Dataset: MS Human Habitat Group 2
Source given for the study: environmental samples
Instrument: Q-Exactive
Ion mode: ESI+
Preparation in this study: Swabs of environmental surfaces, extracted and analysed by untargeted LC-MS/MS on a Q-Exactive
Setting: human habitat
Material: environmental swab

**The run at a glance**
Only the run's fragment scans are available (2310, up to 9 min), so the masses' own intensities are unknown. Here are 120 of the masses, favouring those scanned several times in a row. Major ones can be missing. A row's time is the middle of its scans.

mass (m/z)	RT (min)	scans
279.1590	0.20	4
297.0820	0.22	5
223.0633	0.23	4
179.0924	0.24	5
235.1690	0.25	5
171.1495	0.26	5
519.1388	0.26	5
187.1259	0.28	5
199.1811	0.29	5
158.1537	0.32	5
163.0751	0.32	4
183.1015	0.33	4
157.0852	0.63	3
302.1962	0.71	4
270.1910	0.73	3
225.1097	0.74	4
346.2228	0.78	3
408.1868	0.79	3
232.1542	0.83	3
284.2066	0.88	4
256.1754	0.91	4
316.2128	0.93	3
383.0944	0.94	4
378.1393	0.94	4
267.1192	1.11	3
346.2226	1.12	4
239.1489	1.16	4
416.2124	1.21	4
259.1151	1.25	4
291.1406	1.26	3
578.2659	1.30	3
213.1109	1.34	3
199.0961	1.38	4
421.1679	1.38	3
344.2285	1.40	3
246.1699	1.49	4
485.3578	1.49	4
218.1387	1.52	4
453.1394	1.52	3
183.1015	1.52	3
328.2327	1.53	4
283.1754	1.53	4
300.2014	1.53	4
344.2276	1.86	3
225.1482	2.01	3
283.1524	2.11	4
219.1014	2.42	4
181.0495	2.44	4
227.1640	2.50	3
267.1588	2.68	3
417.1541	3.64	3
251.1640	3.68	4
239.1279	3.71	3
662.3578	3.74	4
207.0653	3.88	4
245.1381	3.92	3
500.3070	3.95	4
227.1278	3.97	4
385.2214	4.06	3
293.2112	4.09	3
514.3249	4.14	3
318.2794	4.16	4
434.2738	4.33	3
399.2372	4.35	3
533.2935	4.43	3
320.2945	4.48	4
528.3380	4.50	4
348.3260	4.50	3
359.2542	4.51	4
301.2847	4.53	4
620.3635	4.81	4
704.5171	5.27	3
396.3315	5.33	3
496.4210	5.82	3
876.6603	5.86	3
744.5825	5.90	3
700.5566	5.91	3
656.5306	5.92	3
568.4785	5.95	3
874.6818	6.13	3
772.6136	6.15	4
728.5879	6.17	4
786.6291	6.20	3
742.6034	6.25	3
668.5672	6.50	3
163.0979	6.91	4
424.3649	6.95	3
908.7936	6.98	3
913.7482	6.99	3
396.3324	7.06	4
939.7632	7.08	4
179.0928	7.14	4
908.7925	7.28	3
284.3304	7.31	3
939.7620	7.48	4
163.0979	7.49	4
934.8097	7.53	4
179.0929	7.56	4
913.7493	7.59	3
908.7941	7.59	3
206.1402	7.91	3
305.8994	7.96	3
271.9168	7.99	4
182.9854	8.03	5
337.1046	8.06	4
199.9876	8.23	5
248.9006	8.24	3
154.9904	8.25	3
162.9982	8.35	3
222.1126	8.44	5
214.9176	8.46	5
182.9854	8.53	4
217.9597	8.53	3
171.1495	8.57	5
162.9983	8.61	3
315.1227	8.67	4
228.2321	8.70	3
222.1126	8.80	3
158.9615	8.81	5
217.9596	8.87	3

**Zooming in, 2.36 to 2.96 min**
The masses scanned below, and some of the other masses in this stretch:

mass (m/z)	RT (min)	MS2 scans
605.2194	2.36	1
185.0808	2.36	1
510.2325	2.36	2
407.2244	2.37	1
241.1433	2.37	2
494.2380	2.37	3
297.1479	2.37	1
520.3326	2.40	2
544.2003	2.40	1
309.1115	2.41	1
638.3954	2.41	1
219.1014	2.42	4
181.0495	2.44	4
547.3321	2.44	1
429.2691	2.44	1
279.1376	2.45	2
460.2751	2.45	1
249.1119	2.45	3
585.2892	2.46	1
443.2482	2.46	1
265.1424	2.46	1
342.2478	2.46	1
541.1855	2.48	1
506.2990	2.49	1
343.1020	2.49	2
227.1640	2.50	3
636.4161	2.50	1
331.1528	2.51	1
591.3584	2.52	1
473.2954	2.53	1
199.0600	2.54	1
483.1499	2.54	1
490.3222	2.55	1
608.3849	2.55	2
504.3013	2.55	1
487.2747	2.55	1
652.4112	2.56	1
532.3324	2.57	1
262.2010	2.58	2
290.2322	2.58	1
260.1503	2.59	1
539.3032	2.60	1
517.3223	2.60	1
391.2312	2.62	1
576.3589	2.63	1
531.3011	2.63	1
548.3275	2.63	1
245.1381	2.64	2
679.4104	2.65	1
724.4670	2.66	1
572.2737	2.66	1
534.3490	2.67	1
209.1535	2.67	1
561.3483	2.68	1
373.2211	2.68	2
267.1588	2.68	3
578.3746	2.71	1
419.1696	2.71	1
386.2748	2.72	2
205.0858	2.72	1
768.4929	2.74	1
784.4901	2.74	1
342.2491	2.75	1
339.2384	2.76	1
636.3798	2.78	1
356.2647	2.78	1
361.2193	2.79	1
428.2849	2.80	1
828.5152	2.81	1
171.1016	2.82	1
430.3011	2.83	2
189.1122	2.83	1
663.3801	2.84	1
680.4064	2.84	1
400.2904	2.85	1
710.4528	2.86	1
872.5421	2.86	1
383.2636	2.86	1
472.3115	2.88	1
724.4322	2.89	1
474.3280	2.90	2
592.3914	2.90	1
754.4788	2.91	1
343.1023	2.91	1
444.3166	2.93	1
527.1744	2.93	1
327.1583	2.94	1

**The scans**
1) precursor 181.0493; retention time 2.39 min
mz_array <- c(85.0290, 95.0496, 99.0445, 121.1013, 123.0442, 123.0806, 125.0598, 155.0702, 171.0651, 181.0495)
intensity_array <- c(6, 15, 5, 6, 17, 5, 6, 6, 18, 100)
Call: Ion formula C9H9O4+; adduct and structure open. May be an in-source fragment. Confidence 1.00.

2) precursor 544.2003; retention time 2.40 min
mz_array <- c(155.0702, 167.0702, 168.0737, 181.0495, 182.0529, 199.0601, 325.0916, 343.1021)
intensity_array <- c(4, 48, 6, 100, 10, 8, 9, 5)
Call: Fragments: 181.0495 C9H9O4+, 167.0702 C9H11O3+. C24H34NO13+; most likely C24H30O13 as [M+NH4]+. No structure assigned. Confidence 1.00. Class: Tannins.
Structure candidates for C24H30O13 [M+NH4]+, most likely first: COc1cc(C(=O)OCC2OC(Oc3c(OC)cc(CO)cc3OC)C(O)C(O)C2O)cc(OC)c1O (in silico) 0.18; COc1cc(COC2OC(COC(=O)c3cc(OC)c(O)c(OC)c3)C(O)C(O)C2O)cc(OC)c1O (in silico) 0.03; not listed 0.79

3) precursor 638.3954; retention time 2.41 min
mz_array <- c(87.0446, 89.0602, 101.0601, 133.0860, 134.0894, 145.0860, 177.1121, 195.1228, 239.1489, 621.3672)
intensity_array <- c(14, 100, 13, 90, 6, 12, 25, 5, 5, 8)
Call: Assigned product ions: 89.0602 C4H9O2+, 87.0446 C4H7O2+. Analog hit: HO-PEG13-OH | OCCOCCOCCOCCOCCOCCOCCOCCOCCOCCOCCOCCOCCO | [M+NH4]+ | delta +30.0106 | +CH2O. Formula C27H56O15, [M+NH4]+. Treat the relationship as a lead only.

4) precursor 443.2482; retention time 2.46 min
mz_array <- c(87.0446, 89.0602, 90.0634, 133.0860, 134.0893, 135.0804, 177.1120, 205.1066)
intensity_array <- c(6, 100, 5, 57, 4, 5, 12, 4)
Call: C19H39O11+; most likely C19H38O11 as [M+H]+. No structure assigned. Confidence 0.97.
Structure candidates for C19H38O11 [M+H]+, most likely first: O=C(O)CCOCCOCCOCCOCCOCCOCCOCCOCCO 0.17; O=COCCOCCOCCOCCOCCOCCOCCOCCOCCO (in silico) 0.14; COC(=O)COCCOCCOCCOCCOCCOCCOCCOCCO 0.03; not listed 0.66

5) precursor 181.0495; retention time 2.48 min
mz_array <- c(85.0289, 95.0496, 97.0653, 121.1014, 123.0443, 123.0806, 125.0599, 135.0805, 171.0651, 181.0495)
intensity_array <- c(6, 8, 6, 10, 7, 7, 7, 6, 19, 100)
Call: Ion formula C9H9O4+; adduct and structure open. May be an in-source fragment.

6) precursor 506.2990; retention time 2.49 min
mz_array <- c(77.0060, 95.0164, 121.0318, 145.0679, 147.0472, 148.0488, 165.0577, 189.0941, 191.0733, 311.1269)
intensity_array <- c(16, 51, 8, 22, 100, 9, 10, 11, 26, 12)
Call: Best ion formula, uncertain: C21H46NO12+. The selected precursor is its M+2 isotope peak.

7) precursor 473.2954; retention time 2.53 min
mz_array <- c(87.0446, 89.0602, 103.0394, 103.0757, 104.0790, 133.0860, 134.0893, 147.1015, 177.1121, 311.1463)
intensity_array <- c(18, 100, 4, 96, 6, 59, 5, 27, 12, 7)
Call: Tentatively COCCOCCOCCOCCOCCOCCOCCOCCOCCOCCO (C21H44O11, [M+H]+). Confidence 0.61.
Structure candidates for C21H44O11 [M+H]+, most likely first: COCCOCCOCCOCCOCCOCCOCCOCCOCCOCCO 0.61; not listed 0.39

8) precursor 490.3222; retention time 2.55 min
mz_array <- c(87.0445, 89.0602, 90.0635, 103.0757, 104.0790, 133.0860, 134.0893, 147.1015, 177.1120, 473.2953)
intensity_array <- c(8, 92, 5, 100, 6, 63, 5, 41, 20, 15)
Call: Comes out with scan 7, and together they fit one molecule, C21H44O11, as [M+H]+ there and [M+NH4]+ here. Peaks explained: 473.2953 C21H45O11+, 147.1015 C7H15O3+, 103.0757 C5H11O2+, 89.0602 C4H9O2+, 87.0445 C4H7O2+. Likely COCCOCCOCCOCCOCCOCCOCCOCCOCCOCCO (C21H44O11, [M+NH4]+). Confidence 0.75. Class: Organooxygen compounds.
Structure candidates for C21H44O11 [M+NH4]+, most likely first: COCCOCCOCCOCCOCCOCCOCCOCCOCCOCCO 0.75; not listed 0.25

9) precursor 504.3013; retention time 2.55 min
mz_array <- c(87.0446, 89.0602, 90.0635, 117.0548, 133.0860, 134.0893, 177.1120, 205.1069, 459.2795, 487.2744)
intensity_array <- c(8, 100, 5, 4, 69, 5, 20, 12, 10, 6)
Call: Assigned ions: 205.1069 C9H17O5+, 89.0602 C4H9O2+. C21H46NO12+; most likely C21H42O12 as [M+NH4]+. No structure assigned. Confidence 0.98. Class: Carboxylic acids and derivatives.
Structure candidates for C21H42O12 [M+NH4]+, most likely first: O=C(O)CCOCCOCCOCCOCCOCCOCCOCCOCCOCCO 0.15; COC(=O)COCCOCCOCCOCCOCCOCCOCCOCCOCCO 0.07; not listed 0.78

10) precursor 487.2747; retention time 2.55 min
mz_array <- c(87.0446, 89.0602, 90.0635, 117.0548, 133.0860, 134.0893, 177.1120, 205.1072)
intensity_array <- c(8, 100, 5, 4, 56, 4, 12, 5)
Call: Appears at about the same time as scan 9, and together they fit one molecule, C21H42O12, as [M+NH4]+ there and [M+H]+ here. So this ion is probably C21H43O12+.

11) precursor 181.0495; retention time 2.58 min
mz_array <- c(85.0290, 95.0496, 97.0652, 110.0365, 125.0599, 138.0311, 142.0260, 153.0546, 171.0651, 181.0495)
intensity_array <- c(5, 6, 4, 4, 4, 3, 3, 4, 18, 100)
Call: Tentatively Syringic acid, COc1cc(C(=O)O)cc(OC)c1O (C9H10O5, [M+H-H2O]+). Confidence 0.57.
Structure candidates for C9H10O5 [M+H-H2O]+, most likely first: Syringic acid, COc1cc(C(=O)O)cc(OC)c1O 0.57; 3-Hydroxy-4,5-dimethoxybenzoic acid, COc1cc(C(=O)O)cc(O)c1OC 0.04; not listed 0.39

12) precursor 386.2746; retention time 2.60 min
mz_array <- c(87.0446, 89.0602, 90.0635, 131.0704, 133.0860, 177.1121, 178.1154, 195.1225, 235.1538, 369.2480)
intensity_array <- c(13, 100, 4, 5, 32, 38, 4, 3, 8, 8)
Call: C17H40NO8+; most likely C17H36O8 as [M+NH4]+. No structure assigned. Confidence 0.99.
Structure candidates for C17H36O8 [M+NH4]+, most likely first: CC(O)COC(C)COC(C)COCCOCCOCCOCCO (in silico) 0.07; CC(CO)OCC(C)OCC(C)OCCOCCOCCOCCO (in silico) 0.06; not listed 0.87

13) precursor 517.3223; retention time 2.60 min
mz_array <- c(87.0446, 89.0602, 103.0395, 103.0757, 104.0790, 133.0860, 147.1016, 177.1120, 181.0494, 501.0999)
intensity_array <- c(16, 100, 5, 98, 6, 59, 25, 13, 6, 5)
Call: Tentatively COCCOCCOCCOCCOCCOCCOCCOCCOCCOCCOCCO (C23H48O12, [M+H]+). Confidence 0.70.
Structure candidates for C23H48O12 [M+H]+, most likely first: COCCOCCOCCOCCOCCOCCOCCOCCOCCOCCOCCO 0.70; not listed 0.30

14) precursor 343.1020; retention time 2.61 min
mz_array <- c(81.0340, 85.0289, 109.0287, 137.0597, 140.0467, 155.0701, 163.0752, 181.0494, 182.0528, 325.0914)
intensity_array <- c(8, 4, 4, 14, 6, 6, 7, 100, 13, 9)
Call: [M+H-H2O]+ of C15H20O10; a weak lead is COc1cc(C(=O)OCC2OC(O)C(O)C(O)C2O)cc(OC)c1O or something close to it. Confidence 0.57. Class: Tannins.

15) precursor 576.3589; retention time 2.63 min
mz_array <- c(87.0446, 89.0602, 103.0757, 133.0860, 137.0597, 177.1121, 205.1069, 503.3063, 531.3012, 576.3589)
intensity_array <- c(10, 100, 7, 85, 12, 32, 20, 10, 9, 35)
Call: C25H54NO13+; most likely C25H50O13 as [M+NH4]+. No structure assigned. Confidence 0.87.
Structure candidates for C25H50O13 [M+NH4]+, most likely first: COCCOCCOCCOCCOCCOCCOCCOCCOCCOCCOCCC(=O)OC 0.05; OCCOCCOCCOCCOCCOCCOCCOCCOCCOCCOCCOCC1CO1 0.05; CCOC(=O)CCOCCOCCOCCOCCOCCOCCOCCOCCOCCOCCO 0.05; COCCOCCOCCOCCOCCOCCOCCOCCOCCOCCOCCOC(C)=O 0.03; not listed 0.82

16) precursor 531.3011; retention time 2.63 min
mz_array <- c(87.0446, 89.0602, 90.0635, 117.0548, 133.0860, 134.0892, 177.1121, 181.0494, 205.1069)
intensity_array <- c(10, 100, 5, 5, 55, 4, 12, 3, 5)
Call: Assigned product ions: 89.0602 C4H9O2+, 87.0446 C4H7O2+. Ion formula C23H47O13+; adduct and structure open. Confidence 0.99.

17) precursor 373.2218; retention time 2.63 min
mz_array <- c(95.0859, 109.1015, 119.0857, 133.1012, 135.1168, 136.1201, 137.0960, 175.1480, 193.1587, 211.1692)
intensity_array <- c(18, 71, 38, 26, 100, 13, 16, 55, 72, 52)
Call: C19H33O7+; most likely C19H32O7 as [M+H]+. No structure assigned. Confidence 0.98.
Structure candidates for C19H32O7 [M+H]+, most likely first: CC1=CC(=O)CC(C)(C)C1CCC(C)OC1OC(CO)C(O)C(O)C1O 0.12; not listed 0.88

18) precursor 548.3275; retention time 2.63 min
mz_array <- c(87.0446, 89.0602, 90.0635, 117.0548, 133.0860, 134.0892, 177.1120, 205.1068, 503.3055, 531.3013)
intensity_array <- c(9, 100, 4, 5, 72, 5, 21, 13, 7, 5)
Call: C23H50NO13+; most likely C23H46O13 as [M+NH4]+. No structure assigned. Confidence 0.99.
Structure candidates for C23H46O13 [M+NH4]+, most likely first: O=C(O)CCOCCOCCOCCOCCOCCOCCOCCOCCOCCOCCO 0.20; COC(=O)COCCOCCOCCOCCOCCOCCOCCOCCOCCOCCO 0.12; O=COCCOCCOCCOCCOCCOCCOCCOCCOCCOCCOCCO (in silico) 0.11; not listed 0.57

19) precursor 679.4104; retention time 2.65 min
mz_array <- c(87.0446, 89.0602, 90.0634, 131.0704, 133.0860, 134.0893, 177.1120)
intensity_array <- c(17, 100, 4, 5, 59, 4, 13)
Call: Assigned ions: 131.0704 C6H11O3+, 89.0602 C4H9O2+, 87.0446 C4H7O2+. Likely HO-PEG15-OH, OCCOCCOCCOCCOCCOCCOCCOCCOCCOCCOCCOCCOCCOCCOCCO (C30H62O16, [M+H]+). Confidence 0.86.
Structure candidates for C30H62O16 [M+H]+, most likely first: HO-PEG15-OH, OCCOCCOCCOCCOCCOCCOCCOCCOCCOCCOCCOCCOCCOCCOCCO 0.86; not listed 0.14

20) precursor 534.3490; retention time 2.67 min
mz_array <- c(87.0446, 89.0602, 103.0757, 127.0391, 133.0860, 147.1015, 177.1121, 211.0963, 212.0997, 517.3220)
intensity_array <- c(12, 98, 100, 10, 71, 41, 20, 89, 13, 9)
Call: Appears at about the same time as scan 13, and together they fit one molecule, C23H48O12, as [M+H]+ there and [M+NH4]+ here. That would make the ion C23H52NO12+.
Structure candidates for C23H48O12 [M+NH4]+, most likely first: COCCOCCOCCOCCOCCOCCOCCOCCOCCOCCOCCO 0.47; not listed 0.53

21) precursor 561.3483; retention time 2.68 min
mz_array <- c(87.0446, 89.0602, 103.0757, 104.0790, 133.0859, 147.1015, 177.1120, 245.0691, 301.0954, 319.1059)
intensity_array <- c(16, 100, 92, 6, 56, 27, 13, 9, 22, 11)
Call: Tentatively COCCOCCOCCOCCOCCOCCOCCOCCOCCOCCOCCOCCO (C25H52O13, [M+H]+). Confidence 0.62.
Structure candidates for C25H52O13 [M+H]+, most likely first: COCCOCCOCCOCCOCCOCCOCCOCCOCCOCCOCCOCCO 0.62; not listed 0.38

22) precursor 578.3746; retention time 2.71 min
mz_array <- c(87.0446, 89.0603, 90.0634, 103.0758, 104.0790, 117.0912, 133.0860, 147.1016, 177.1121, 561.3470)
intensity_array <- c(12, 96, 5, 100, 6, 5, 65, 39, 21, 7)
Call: Comes out with scan 21, and the two masses fit one molecule, C25H52O13, as [M+H]+ there and [M+NH4]+ here. Peaks explained: 147.1016 C7H15O3+, 103.0758 C5H11O2+, 89.0603 C4H9O2+. Likely COCCOCCOCCOCCOCCOCCOCCOCCOCCOCCOCCOCCO (C25H52O13, [M+NH4]+). Confidence 0.70.
Structure candidates for C25H52O13 [M+NH4]+, most likely first: COCCOCCOCCOCCOCCOCCOCCOCCOCCOCCOCCOCCO 0.70; not listed 0.30

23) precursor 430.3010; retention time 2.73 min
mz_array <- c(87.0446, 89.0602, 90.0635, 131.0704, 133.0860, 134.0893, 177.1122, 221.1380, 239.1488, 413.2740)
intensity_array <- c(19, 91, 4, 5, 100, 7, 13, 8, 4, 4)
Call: Assigned product ions: 89.0602 C4H9O2+, 87.0446 C4H7O2+. C19H44NO9+; most likely C19H40O9 as [M+NH4]+. No structure assigned. Confidence 0.97.
Structure candidates for C19H40O9 [M+NH4]+, most likely first: CC(CO)OCC(C)OCC(C)OCCOCCOCCOCCOCCO (in silico) 0.15; CCCOCCOCCOCCOCCOCCOCCOCCOCCO 0.07; CC(C)OCCOCCOCCOCCOCCOCCOCCOCCO 0.04; CC(O)COC(C)COC(C)COCCOCCOCCOCCOCCO (in silico) 0.03; not listed 0.71

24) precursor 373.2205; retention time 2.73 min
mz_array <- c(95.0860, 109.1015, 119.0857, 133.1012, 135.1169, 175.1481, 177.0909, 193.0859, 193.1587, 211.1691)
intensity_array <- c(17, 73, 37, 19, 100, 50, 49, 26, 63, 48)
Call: Peaks explained: 211.1691 C13H23O2+, 193.1587 C13H21O+, 177.0909 C11H13O2+, 175.1481 C13H19+, 135.1169 C10H15+, 109.1015 C8H13+. C19H33O7+; most likely C19H32O7 as [M+H]+. No structure assigned. Confidence 0.96.
Structure candidates for C19H32O7 [M+H]+, most likely first: CC1=CC(=O)CC(C)(C)C1CCC(C)OC1OC(CO)C(O)C(O)C1O 0.12; not listed 0.88

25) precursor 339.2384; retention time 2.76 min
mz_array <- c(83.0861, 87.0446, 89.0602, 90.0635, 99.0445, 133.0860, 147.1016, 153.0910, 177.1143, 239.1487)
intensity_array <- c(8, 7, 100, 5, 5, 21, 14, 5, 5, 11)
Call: Best ion formula, uncertain: C16H35O7+. Another ion of the same compound would help confirm this. Confidence 0.60.

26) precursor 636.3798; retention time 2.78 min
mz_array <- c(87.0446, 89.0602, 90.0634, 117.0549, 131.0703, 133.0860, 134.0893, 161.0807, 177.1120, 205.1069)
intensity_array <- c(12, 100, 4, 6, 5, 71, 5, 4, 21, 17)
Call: C27H58NO15+; most likely C27H54O15 as [M+NH4]+. No structure assigned. Confidence 0.98. Class: Carboxylic acids and derivatives.
Structure candidates for C27H54O15 [M+NH4]+, most likely first: O=C(O)CCOCCOCCOCCOCCOCCOCCOCCOCCOCCOCCOCCOCCO 0.18; COC(=O)COCCOCCOCCOCCOCCOCCOCCOCCOCCOCCOCCOCCO 0.13; O=COCCOCCOCCOCCOCCOCCOCCOCCOCCOCCOCCOCCOCCO (in silico) 0.05; not listed 0.64

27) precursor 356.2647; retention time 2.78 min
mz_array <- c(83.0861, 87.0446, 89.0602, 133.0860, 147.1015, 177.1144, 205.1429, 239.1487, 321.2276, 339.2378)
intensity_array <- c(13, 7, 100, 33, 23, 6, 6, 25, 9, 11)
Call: C16H38NO7+; most likely C16H34O7 as [M+NH4]+. No structure assigned. Confidence 0.98.

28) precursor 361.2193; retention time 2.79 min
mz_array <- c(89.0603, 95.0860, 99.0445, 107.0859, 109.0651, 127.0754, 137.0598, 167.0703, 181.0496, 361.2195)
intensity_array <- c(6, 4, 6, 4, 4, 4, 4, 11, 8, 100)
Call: Comes out with scan 27, and the two masses fit one molecule, C16H34O7, as [M+NH4]+ there and [M+Na]+ here. So this ion is probably C16H34NaO7+.

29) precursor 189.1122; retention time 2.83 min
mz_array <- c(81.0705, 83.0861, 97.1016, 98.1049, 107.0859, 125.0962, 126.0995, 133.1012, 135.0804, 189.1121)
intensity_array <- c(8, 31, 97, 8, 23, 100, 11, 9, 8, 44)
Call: Assigned ions: 125.0962 C8H13O+, 97.1016 C7H13+, 83.0861 C6H11+. Azelaic acid, C9H16O4, [M+H]+, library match (level 2). SMILES C(CCCCC(=O)O)CCC(=O)O

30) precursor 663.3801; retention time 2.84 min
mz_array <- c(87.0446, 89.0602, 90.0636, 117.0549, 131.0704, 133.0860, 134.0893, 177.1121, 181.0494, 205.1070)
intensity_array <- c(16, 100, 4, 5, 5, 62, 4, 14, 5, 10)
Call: Best ion formula, uncertain: C29H59O16+. Another ion of the same compound would help confirm this. Confidence 0.82.

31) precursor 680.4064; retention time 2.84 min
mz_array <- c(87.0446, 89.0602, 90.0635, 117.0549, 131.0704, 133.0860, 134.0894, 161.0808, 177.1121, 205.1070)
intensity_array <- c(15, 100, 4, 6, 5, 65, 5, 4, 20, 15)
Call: Level 3: related to the [M+NH4]+ ion of HO-PEG14-OH, OCCOCCOCCOCCOCCOCCOCCOCCOCCOCCOCCOCCOCCOCCO, with +CO (+27.9949 Da). That gives C29H58O16 ([M+NH4]+). Treat the relationship as a lead only.

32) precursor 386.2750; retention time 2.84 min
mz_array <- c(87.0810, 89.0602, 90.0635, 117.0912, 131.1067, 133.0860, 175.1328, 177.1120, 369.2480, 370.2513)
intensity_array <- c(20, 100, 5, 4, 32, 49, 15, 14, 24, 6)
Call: Peaks explained: 369.2480 C17H37O8+, 131.1067 C7H15O2+, 89.0602 C4H9O2+, 87.0810 C5H11O+. Tentatively CCCOCCOCCOCCOCCOCCOCCOCCO (C17H36O8, [M+NH4]+). Confidence 0.63.
Structure candidates for C17H36O8 [M+NH4]+, most likely first: CCCOCCOCCOCCOCCOCCOCCOCCO 0.63; CC(C)OCCOCCOCCOCCOCCOCCOCCO 0.06; not listed 0.31

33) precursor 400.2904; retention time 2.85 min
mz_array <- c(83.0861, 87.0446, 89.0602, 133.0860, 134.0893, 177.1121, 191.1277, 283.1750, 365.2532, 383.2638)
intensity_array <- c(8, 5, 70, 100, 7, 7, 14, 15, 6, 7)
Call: Assigned product ions: 383.2638 C18H39O8+, 365.2532 C18H37O7+, 283.1750 C12H27O7+, 191.1277 C9H19O4+, 89.0602 C4H9O2+, 83.0861 C6H11+. C18H42NO8+; most likely C18H38O8 as [M+NH4]+. No structure assigned. Confidence 0.96.
Structure candidates for C18H38O8 [M+NH4]+, most likely first: CC(O)COC(C)COC(C)COC(C)COCCOCCOCCO (in silico) 0.07; CC(CO)OCC(C)OCC(C)OCC(C)OCCOCCOCCO (in silico) 0.06; not listed 0.87

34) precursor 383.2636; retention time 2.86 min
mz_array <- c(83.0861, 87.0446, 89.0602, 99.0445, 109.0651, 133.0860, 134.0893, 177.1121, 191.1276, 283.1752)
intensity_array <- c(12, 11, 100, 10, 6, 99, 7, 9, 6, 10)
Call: Appears at about the same time as scan 33, and together they fit one molecule, C18H38O8, as [M+NH4]+ there and [M+H]+ here. The ion is then C18H39O8+.

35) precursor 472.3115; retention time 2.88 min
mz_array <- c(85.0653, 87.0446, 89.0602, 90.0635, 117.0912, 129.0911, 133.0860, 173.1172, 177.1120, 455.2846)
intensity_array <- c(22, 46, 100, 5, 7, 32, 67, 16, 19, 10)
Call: Fragment formulas: 89.0602 C4H9O2+, 87.0446 C4H7O2+. C21H46NO10+; most likely C21H42O10 as [M+NH4]+. No structure assigned. Confidence 0.96. Class: Organooxygen compounds.
Structure candidates for C21H42O10 [M+NH4]+, most likely first: C=CCOCCOCCOCCOCCOCCOCCOCCOCCOCCO 0.46; not listed 0.54

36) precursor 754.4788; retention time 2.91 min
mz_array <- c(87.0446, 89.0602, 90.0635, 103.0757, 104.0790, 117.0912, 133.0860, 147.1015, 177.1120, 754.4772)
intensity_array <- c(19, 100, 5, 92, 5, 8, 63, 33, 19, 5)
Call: Assigned ions: 147.1015 C7H15O3+, 103.0757 C5H11O2+, 89.0602 C4H9O2+. C33H72NO17+; most likely C33H68O17 as [M+NH4]+. No structure assigned. Confidence 0.94.
Structure candidates for C33H68O17 [M+NH4]+, most likely first: COCCOCCOCCOCCOCCOCCOCCOCCOCCOCCOCCOCCOCCOCCOCCOCCO 0.48; not listed 0.52

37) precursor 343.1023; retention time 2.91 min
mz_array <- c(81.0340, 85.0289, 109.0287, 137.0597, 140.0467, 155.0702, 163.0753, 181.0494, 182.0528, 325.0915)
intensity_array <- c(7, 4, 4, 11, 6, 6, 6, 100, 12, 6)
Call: Fragments: 325.0915 C15H17O8+, 181.0494 C9H9O4+, 137.0597 C8H9O2+, 81.0340 C5H5O+. [M+H-H2O]+ of C15H20O10; a weak lead is COc1cc(C(=O)OCC2OC(O)C(O)C(O)C2O)cc(OC)c1O or something close to it. Confidence 0.58.

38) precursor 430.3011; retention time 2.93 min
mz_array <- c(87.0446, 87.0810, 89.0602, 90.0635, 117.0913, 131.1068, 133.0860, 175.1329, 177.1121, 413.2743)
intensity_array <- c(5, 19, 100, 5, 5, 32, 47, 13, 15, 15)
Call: Tentatively CCCOCCOCCOCCOCCOCCOCCOCCOCCO (C19H40O9, [M+NH4]+). Confidence 0.55. Class: Organooxygen compounds.
Structure candidates for C19H40O9 [M+NH4]+, most likely first: CCCOCCOCCOCCOCCOCCOCCOCCOCCO 0.55; CC(C)OCCOCCOCCOCCOCCOCCOCCOCCO 0.07; not listed 0.38

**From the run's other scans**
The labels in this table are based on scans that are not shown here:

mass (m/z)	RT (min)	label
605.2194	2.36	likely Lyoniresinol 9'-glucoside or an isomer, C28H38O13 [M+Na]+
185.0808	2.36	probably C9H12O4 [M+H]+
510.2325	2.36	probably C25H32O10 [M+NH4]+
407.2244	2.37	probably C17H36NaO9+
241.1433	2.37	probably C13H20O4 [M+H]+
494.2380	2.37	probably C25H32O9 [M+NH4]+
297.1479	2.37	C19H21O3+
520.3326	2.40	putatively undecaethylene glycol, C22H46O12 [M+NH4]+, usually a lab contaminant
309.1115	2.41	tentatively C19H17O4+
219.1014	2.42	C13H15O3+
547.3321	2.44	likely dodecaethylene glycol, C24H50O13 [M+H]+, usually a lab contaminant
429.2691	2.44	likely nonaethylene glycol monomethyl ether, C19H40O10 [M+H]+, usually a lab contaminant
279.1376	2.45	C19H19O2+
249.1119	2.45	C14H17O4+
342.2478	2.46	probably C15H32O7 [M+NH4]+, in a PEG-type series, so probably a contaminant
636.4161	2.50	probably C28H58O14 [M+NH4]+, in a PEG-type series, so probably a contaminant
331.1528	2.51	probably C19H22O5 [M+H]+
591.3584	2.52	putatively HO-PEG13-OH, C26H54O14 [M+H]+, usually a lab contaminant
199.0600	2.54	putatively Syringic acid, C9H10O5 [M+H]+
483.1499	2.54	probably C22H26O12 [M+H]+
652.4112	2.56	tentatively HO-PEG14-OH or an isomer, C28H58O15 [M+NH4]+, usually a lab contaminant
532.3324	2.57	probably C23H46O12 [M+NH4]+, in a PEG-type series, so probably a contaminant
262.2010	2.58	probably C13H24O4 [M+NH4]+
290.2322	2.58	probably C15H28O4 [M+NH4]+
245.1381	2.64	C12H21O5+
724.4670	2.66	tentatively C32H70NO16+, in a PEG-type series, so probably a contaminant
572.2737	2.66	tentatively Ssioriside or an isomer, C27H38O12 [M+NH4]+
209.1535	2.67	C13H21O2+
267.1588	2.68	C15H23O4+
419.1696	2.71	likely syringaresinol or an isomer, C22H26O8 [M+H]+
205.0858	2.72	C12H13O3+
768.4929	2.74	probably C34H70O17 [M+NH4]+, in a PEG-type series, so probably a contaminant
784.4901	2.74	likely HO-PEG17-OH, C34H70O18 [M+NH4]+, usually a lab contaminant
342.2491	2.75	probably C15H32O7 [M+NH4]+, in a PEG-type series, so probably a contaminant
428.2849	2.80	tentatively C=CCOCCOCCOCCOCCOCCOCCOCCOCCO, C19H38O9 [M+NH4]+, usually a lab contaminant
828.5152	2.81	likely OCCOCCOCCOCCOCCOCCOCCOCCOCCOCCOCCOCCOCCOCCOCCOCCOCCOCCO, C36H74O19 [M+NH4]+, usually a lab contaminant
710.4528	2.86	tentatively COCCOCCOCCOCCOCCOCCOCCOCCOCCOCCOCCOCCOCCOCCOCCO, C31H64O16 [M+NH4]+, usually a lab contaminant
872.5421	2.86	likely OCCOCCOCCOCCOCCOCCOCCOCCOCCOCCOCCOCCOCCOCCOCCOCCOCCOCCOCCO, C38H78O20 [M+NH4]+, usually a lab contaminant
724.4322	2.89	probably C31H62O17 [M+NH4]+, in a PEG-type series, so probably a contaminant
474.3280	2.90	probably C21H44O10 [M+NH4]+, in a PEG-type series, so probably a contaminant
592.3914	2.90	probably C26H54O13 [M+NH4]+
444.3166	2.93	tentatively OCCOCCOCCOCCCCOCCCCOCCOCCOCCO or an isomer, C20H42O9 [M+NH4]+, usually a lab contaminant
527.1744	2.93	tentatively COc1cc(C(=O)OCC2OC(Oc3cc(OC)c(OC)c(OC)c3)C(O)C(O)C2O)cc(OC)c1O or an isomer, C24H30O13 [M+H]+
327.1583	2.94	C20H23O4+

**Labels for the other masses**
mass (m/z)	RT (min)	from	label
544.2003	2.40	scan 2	probably C24H30O13 [M+NH4]+
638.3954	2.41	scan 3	probably C27H56O15 [M+NH4]+
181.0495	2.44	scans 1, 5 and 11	tentatively Syringic acid, C9H10O5 [M+H-H2O]+
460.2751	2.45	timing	probably [M+NH4]+ of the molecule that gives 443.2482 (C19H38O11), in a PEG-type series, so probably a contaminant
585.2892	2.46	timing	probably [M+K]+ of the molecule that gives 547.3321 (likely dodecaethylene glycol), usually a lab contaminant
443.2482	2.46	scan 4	probably C19H38O11 [M+H]+, in a PEG-type series, so probably a contaminant
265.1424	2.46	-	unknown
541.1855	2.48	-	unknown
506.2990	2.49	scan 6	perhaps an isotope peak of C21H46NO12+
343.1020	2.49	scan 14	tentatively COc1cc(C(=O)OCC2OC(O)C(O)C(O)C2O)cc(OC)c1O or an isomer, C15H20O10 [M+H-H2O]+
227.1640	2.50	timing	probably [M+H-H2O]+ of the molecule that gives 262.2010 (C13H24O4)
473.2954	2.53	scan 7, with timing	probably [M+H]+ of the molecule that gives 490.3222 (likely COCCOCCOCCOCCOCCOCCOCCOCCOCCOCCO), usually a lab contaminant
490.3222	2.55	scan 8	likely COCCOCCOCCOCCOCCOCCOCCOCCOCCOCCO, C21H44O11 [M+NH4]+, usually a lab contaminant
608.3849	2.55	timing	probably [M+NH4]+ of the molecule that gives 591.3584 (putatively HO-PEG13-OH), usually a lab contaminant
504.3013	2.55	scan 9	probably C21H42O12 [M+NH4]+, in a PEG-type series, so probably a contaminant
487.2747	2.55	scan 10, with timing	probably [M+H]+ of the molecule that gives 504.3013 (C21H42O12), in a PEG-type series, so probably a contaminant
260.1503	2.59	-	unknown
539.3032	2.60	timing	probably [M+Na]+ of the molecule that gives 517.3223 (tentatively COCCOCCOCCOCCOCCOCCOCCOCCOCCOCCOCCO), usually a lab contaminant
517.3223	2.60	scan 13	tentatively COCCOCCOCCOCCOCCOCCOCCOCCOCCOCCOCCO, C23H48O12 [M+H]+, usually a lab contaminant
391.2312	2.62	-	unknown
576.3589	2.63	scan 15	probably C25H50O13 [M+NH4]+, in a PEG-type series, so probably a contaminant
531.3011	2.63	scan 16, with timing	probably [M+H]+ of the molecule that gives 548.3275 (C23H46O13), in a PEG-type series, so probably a contaminant
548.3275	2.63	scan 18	probably C23H46O13 [M+NH4]+, in a PEG-type series, so probably a contaminant
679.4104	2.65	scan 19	likely HO-PEG15-OH, C30H62O16 [M+H]+, usually a lab contaminant
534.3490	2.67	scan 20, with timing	probably [M+NH4]+ of the molecule that gives 517.3223 (tentatively COCCOCCOCCOCCOCCOCCOCCOCCOCCOCCOCCO), usually a lab contaminant
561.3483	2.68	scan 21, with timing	probably [M+H]+ of the molecule that gives 578.3746 (likely COCCOCCOCCOCCOCCOCCOCCOCCOCCOCCOCCOCCO), usually a lab contaminant
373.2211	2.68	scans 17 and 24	probably C19H32O7 [M+H]+
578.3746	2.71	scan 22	likely COCCOCCOCCOCCOCCOCCOCCOCCOCCOCCOCCOCCO, C25H52O13 [M+NH4]+, usually a lab contaminant
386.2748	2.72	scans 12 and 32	tentatively CCCOCCOCCOCCOCCOCCOCCOCCO, C17H36O8 [M+NH4]+, usually a lab contaminant
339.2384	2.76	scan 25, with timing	probably [M+H]+ of the molecule that gives 356.2647 (C16H34O7), in a PEG-type series, so probably a contaminant
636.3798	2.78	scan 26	probably C27H54O15 [M+NH4]+, in a PEG-type series, so probably a contaminant
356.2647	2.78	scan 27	probably C16H34O7 [M+NH4]+, in a PEG-type series, so probably a contaminant
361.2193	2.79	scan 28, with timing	probably [M+Na]+ of the molecule that gives 356.2647 (C16H34O7), in a PEG-type series, so probably a contaminant
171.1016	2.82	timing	probably [M+H-H2O]+ of the molecule that gives 189.1122 (putatively Azelaic acid)
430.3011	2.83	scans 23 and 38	tentatively CCCOCCOCCOCCOCCOCCOCCOCCOCCO, C19H40O9 [M+NH4]+, usually a lab contaminant
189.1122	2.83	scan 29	putatively Azelaic acid, C9H16O4 [M+H]+
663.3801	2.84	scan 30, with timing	probably [M+H]+ of the molecule that gives 680.4064 (C29H58O16), in a PEG-type series, so probably a contaminant
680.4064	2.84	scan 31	probably C29H58O16 [M+NH4]+, in a PEG-type series, so probably a contaminant
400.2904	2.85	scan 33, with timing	probably [M+NH4]+ of the molecule that gives 383.2636 (C18H38O8)
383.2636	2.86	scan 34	probably C18H38O8 [M+H]+
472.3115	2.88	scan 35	probably C21H42O10 [M+NH4]+, in a PEG-type series, so probably a contaminant
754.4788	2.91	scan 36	probably C33H68O17 [M+NH4]+, in a PEG-type series, so probably a contaminant
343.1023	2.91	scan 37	tentatively COc1cc(C(=O)OCC2OC(O)C(O)C(O)C2O)cc(OC)c1O or an isomer, C15H20O10 [M+H-H2O]+

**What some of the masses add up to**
- At 2.44 min, 2 masses probably come from one molecule, likely dodecaethylene glycol (C24H50O13), usually a lab contaminant: 547.3321 [M+H]+ and 585.2892 [M+K]+.
- At 2.46 min, 2 masses probably come from one molecule, C19H38O11, in a PEG-type series, so probably a contaminant: 443.2482 [M+H]+ and 460.2751 [M+NH4]+.
- At 2.52 min, 2 masses probably come from one molecule, putatively HO-PEG13-OH (C26H54O14), usually a lab contaminant: 591.3584 [M+H]+ and 608.3849 [M+NH4]+.
- At 2.55 min, 2 masses probably come from one molecule, likely COCCOCCOCCOCCOCCOCCOCCOCCOCCOCCO (C21H44O11), usually a lab contaminant: 490.3222 [M+NH4]+ and 473.2954 [M+H]+.
- At 2.55 min, 2 masses probably come from one molecule, C21H42O12, in a PEG-type series, so probably a contaminant: 504.3013 [M+NH4]+ and 487.2747 [M+H]+.
- At 2.58 min, 2 masses probably come from one molecule, C13H24O4: 262.2010 [M+NH4]+ and 227.1640 [M+H-H2O]+.
- At 2.60 min, 3 masses probably come from one molecule, tentatively COCCOCCOCCOCCOCCOCCOCCOCCOCCOCCOCCO (C23H48O12), usually a lab contaminant: 517.3223 [M+H]+, 539.3032 [M+Na]+ and 534.3490 [M+NH4]+.
- At 2.63 min, 2 masses probably come from one molecule, C23H46O13, in a PEG-type series, so probably a contaminant: 548.3275 [M+NH4]+ and 531.3011 [M+H]+.
- At 2.71 min, 2 masses probably come from one molecule, likely COCCOCCOCCOCCOCCOCCOCCOCCOCCOCCOCCOCCO (C25H52O13), usually a lab contaminant: 578.3746 [M+NH4]+ and 561.3483 [M+H]+.
- At 2.78 min, 3 masses probably come from one molecule, C16H34O7, in a PEG-type series, so probably a contaminant: 356.2647 [M+NH4]+, 339.2384 [M+H]+ and 361.2193 [M+Na]+.
- At 2.83 min, 2 masses probably come from one molecule, putatively Azelaic acid (C9H16O4): 189.1122 [M+H]+ and 171.1016 [M+H-H2O]+.
- At 2.84 min, 2 masses probably come from one molecule, C29H58O16, in a PEG-type series, so probably a contaminant: 680.4064 [M+NH4]+ and 663.3801 [M+H]+.
- At 2.86 min, 2 masses probably come from one molecule, C18H38O8: 383.2636 [M+H]+ and 400.2904 [M+NH4]+.